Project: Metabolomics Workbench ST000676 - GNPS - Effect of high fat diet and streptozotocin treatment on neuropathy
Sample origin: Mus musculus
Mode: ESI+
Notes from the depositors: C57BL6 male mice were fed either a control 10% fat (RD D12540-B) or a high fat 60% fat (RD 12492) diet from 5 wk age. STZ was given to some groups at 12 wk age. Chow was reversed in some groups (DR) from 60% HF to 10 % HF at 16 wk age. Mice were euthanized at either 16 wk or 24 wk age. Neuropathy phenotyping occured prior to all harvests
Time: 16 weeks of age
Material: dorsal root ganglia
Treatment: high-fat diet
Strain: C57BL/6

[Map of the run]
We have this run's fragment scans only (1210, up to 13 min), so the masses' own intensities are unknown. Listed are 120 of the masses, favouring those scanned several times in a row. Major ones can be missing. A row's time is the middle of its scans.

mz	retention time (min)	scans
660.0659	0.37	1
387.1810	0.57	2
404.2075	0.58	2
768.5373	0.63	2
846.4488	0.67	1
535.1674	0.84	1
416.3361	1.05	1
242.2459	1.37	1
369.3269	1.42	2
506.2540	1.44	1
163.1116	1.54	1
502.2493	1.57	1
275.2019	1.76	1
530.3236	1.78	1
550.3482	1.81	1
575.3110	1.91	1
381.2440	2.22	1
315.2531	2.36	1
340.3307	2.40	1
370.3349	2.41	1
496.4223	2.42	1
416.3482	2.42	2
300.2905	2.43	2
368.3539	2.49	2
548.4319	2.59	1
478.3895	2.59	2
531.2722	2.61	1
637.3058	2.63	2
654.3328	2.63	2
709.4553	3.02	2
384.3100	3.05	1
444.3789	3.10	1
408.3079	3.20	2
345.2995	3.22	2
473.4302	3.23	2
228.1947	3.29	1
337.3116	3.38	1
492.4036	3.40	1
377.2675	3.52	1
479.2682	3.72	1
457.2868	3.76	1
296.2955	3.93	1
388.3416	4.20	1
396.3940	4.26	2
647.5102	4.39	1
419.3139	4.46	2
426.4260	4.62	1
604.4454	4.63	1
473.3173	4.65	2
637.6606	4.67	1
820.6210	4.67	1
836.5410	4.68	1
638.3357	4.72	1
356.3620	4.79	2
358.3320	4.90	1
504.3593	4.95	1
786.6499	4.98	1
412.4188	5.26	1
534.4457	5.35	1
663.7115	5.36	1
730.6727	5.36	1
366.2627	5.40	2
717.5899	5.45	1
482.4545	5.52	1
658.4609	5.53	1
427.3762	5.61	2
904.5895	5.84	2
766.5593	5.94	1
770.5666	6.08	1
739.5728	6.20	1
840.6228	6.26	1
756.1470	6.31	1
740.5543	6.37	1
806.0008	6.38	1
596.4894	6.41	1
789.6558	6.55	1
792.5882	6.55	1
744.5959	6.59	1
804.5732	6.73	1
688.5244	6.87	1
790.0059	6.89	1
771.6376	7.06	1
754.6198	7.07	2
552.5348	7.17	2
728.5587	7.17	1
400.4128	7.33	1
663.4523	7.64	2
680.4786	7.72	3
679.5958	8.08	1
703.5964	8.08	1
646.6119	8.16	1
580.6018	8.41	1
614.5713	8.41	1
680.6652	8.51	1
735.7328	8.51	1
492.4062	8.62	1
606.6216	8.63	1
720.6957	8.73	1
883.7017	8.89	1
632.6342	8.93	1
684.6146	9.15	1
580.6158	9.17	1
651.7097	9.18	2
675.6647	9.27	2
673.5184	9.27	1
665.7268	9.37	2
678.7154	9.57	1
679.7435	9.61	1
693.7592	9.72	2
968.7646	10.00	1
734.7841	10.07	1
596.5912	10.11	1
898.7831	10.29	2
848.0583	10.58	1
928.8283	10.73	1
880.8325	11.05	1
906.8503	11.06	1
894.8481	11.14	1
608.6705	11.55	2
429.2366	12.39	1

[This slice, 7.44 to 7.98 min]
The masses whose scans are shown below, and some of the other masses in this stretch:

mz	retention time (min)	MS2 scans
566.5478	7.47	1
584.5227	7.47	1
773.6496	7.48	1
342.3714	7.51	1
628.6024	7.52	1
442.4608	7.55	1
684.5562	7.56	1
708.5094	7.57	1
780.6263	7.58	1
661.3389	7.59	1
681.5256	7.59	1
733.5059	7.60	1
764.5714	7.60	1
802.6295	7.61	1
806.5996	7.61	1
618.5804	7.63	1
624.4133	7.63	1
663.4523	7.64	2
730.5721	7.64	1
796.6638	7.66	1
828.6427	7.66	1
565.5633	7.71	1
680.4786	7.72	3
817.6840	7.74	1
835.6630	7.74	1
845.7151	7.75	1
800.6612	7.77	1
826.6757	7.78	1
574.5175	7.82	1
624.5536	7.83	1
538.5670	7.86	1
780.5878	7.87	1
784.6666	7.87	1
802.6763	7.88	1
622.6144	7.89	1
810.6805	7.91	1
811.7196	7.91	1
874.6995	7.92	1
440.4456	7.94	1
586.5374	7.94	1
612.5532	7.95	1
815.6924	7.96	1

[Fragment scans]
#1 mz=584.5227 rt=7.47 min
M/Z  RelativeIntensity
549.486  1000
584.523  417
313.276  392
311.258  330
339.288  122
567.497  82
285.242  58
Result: The ion is C35H70NO5+. Estimated probability 1.00.
Assigned peaks:
285.242 C17H33O3+
311.258 C19H35O3+
313.276 C22H35N+•
339.288 C21H39O3+
549.486 C35H65O4+ (loss of H2O + NH3)
567.497 C35H67O5+ (loss of NH3)
584.523 C35H70NO5+ (precursor)

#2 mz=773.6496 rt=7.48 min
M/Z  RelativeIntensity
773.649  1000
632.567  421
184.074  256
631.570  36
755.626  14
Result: The ion is C44H90N2O6P+.

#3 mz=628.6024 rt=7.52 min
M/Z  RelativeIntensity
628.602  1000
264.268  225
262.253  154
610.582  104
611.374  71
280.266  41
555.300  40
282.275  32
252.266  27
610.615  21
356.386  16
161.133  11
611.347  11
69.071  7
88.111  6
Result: The ion is C42H78NO2+. A better scan would help confirm this. Estimated probability 0.97.
Assigned peaks:
161.133 C12H17+
262.253 C18H32N+
264.268 C18H34N+
628.602 C42H78NO2+ (precursor)

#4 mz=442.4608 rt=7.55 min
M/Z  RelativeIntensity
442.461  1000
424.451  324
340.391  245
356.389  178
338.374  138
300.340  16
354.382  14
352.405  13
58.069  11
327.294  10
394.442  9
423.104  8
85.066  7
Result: The ion is C28H60NO2+. Estimated probability 0.93.
Assigned peaks:
340.391 C23H50N+
356.389 C23H50NO+ (loss of C5H10O)
424.451 C28H58NO+ (loss of H2O)
442.461 C28H60NO2+ (precursor)

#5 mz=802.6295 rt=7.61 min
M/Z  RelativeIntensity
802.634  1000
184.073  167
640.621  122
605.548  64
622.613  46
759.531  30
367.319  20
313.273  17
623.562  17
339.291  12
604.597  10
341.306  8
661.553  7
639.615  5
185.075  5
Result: Lipid: PC 37:1 (C45H88NO8P, [M+H]+). Sum composition; the individual chains are not resolved.
Assigned peaks:
184.073 C5H15NO4P+
313.273 C19H37O3+
341.306 C21H41O3+
367.319 C23H43O3+
605.548 C39H73O4+
622.613 C40H80NO3+
623.562 C39H75O5+
640.621 C40H82NO4+
802.634 C45H89NO8P+ (precursor)

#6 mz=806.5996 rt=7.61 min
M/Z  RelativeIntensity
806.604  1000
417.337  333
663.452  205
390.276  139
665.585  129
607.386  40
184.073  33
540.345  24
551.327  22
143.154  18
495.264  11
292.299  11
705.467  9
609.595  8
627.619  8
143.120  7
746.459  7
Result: The ion is C47H85NO7P+. Estimated probability 0.99. Class: Glycerophospholipids.
Assigned peaks:
184.073 C5H15NO4P+
417.337 C27H45O3+
540.345 C29H51NO6P+
665.585 C45H77O3+
806.604 C47H85NO7P+ (precursor)

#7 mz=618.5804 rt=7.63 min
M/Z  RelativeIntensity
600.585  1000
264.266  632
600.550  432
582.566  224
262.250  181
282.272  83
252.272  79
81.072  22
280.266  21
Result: Best ion formula, uncertain: C40H76NO3+.

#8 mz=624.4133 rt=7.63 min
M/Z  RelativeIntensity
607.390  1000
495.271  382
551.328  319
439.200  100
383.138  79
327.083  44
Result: Best ion formula, uncertain: C38H59NO4P+. Estimated probability 0.64.
Structure candidates for C38H55O4P [M+NH4]+, most likely first:
0.15 CC(C)(C)c1ccc(OP(=O)(Oc2ccc(C(C)(C)C)cc2C(C)(C)C)Oc2ccc(C(C)(C)C)cc2C(C)(C)C)cc1 (in silico)
0.85 something else
Assigned peaks:
383.138 C22H24O4P+
439.200 C26H32O4P+
551.328 C34H48O4P+ (loss of C4H11N)
607.390 C38H56O4P+ (loss of NH3)

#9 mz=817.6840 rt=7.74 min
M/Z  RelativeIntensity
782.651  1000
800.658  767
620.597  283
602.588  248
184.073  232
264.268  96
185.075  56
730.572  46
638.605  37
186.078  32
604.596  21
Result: Likely formula C46H89NO9 ([M+NH4]+, ion C46H93N2O9+). Estimated probability 0.97.
Assigned peaks:
264.268 C18H34N+
620.597 C40H78NO3+
782.651 C46H88NO8+ (loss of H2O + NH3)
800.658 C46H90NO9+ (loss of NH3)

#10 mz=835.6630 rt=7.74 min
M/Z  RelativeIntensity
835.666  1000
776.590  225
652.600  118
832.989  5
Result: Lipid SM 42:2;O2 (C47H93N2O6P, [M+Na]+); chains and positions are not fixed. Estimated probability 0.95.
Assigned peaks:
776.590 C44H84NNaO6P+ (loss of C3H9N)
835.666 C47H93N2NaO6P+ (precursor)

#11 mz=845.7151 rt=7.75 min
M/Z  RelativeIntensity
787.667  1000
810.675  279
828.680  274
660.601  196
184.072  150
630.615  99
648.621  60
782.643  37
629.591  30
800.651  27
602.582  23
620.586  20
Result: Lipid HexCer 42:1;O3 (C48H93NO9, [M+NH4]+); chains and positions are not fixed. Estimated probability 0.90.
Assigned peaks:
787.667 C46H91O9+ (loss of C2H6N2)

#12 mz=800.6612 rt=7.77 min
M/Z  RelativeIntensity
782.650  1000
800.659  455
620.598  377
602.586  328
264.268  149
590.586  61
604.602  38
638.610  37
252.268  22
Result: Elutes with scan 9, and the two masses fit one molecule, C46H89NO9, as [M+NH4]+ there and [M+H]+ here. The ion is then C46H90NO9+.
Assigned peaks:
264.268 C18H34N+
590.586 C39H76NO2+
602.586 C40H76NO2+
620.598 C40H78NO3+
782.650 C46H88NO8+ (loss of H2O)
800.659 C46H90NO9+ (precursor)

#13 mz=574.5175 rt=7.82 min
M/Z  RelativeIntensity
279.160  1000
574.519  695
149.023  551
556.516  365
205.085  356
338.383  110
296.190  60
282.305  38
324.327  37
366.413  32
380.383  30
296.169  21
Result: The ion is C35H69NNaO3+. Another ion of the same compound would help confirm this.

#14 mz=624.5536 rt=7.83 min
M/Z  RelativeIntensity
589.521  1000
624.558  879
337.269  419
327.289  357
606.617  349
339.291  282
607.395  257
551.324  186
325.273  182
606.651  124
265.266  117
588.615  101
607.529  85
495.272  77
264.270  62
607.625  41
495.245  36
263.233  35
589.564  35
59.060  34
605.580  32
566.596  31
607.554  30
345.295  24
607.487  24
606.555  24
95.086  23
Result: The ion is C38H74NO5+. A better scan would help confirm this. Estimated probability 0.94.
Assigned peaks:
325.273 C20H37O3+
327.289 C20H39O3+
589.521 C38H69O4+ (loss of H2O + NH3)
607.529 C38H71O5+ (loss of NH3)
624.558 C38H74NO5+ (precursor)

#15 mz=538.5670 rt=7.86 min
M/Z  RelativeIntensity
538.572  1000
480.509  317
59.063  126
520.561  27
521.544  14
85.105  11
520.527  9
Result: Reads as inorganic or metal-containing ion. Estimated probability 0.80.

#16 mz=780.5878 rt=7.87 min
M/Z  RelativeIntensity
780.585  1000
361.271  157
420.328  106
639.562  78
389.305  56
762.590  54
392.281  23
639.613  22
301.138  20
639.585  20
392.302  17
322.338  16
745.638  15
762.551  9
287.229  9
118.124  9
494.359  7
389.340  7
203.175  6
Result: Likely formula C45H82NO7P ([M+H]+, ion C45H83NO7P+). Estimated probability 1.00.
Assigned peaks:
361.271 C23H37O3+
389.305 C25H41O3+
389.340 C26H45O2+
392.281 C23H38NO4+
494.359 C25H53NO6P+
780.585 C45H83NO7P+ (precursor)

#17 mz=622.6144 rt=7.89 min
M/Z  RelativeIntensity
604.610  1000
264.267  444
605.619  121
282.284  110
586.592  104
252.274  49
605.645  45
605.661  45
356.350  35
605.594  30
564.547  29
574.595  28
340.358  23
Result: The ion is C40H80NO3+. A better scan would help confirm this.

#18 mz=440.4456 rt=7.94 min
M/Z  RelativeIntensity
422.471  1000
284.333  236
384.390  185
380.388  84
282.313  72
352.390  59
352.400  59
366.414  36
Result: Best ion formula, uncertain: C28H58NO2+.

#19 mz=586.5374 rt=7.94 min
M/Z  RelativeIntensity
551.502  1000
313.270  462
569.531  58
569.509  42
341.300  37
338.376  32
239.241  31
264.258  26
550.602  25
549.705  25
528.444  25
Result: Best ion formula, uncertain: C35H72NO5+.
Assigned peaks:
551.502 C35H67O4+ (loss of H2O + NH3)

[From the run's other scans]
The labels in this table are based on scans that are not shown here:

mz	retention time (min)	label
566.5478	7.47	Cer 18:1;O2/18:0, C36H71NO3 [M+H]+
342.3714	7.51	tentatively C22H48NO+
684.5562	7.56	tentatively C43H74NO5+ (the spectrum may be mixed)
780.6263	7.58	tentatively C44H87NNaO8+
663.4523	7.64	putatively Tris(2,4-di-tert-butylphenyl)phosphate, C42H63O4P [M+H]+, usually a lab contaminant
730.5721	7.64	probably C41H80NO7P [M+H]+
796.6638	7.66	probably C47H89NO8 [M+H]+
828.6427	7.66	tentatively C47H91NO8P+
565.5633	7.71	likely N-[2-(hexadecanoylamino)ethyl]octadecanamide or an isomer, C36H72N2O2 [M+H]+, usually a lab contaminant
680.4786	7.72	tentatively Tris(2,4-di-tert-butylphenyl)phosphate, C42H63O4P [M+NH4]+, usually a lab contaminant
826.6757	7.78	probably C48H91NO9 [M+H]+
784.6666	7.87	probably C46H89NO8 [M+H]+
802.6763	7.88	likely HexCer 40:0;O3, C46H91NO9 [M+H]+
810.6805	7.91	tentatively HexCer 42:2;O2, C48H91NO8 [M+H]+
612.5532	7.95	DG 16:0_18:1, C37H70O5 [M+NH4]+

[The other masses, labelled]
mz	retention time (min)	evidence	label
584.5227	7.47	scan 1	C35H70NO5+
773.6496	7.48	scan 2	probably C44H90N2O6P+
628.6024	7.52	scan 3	probably C42H78NO2+
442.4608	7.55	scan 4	C28H60NO2+
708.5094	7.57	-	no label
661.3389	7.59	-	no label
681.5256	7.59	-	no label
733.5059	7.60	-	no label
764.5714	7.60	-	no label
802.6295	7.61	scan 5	PC 37:1, C45H88NO8P [M+H]+
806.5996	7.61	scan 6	C47H85NO7P+
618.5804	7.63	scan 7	tentatively C40H76NO3+
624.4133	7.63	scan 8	tentatively C38H59NO4P+
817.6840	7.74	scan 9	probably C46H89NO9 [M+NH4]+
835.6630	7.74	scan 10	SM 42:2;O2, C47H93N2O6P [M+Na]+
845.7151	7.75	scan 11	HexCer 42:1;O3, C48H93NO9 [M+NH4]+
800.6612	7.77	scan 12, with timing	probably [M+H]+ of the molecule that gives 817.6840 (C46H89NO9)
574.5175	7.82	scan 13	probably C35H69NNaO3+
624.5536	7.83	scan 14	probably C38H74NO5+
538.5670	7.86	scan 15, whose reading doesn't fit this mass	no label
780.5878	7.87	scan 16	probably C45H82NO7P [M+H]+
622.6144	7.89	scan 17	probably C40H80NO3+
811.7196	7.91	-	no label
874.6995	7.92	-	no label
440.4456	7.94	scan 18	tentatively C28H58NO2+
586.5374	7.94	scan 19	tentatively C35H72NO5+
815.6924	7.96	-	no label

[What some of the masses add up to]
- At 7.74 min, 2 masses probably come from one molecule, C46H89NO9: 817.6840 [M+NH4]+ and 800.6612 [M+H]+.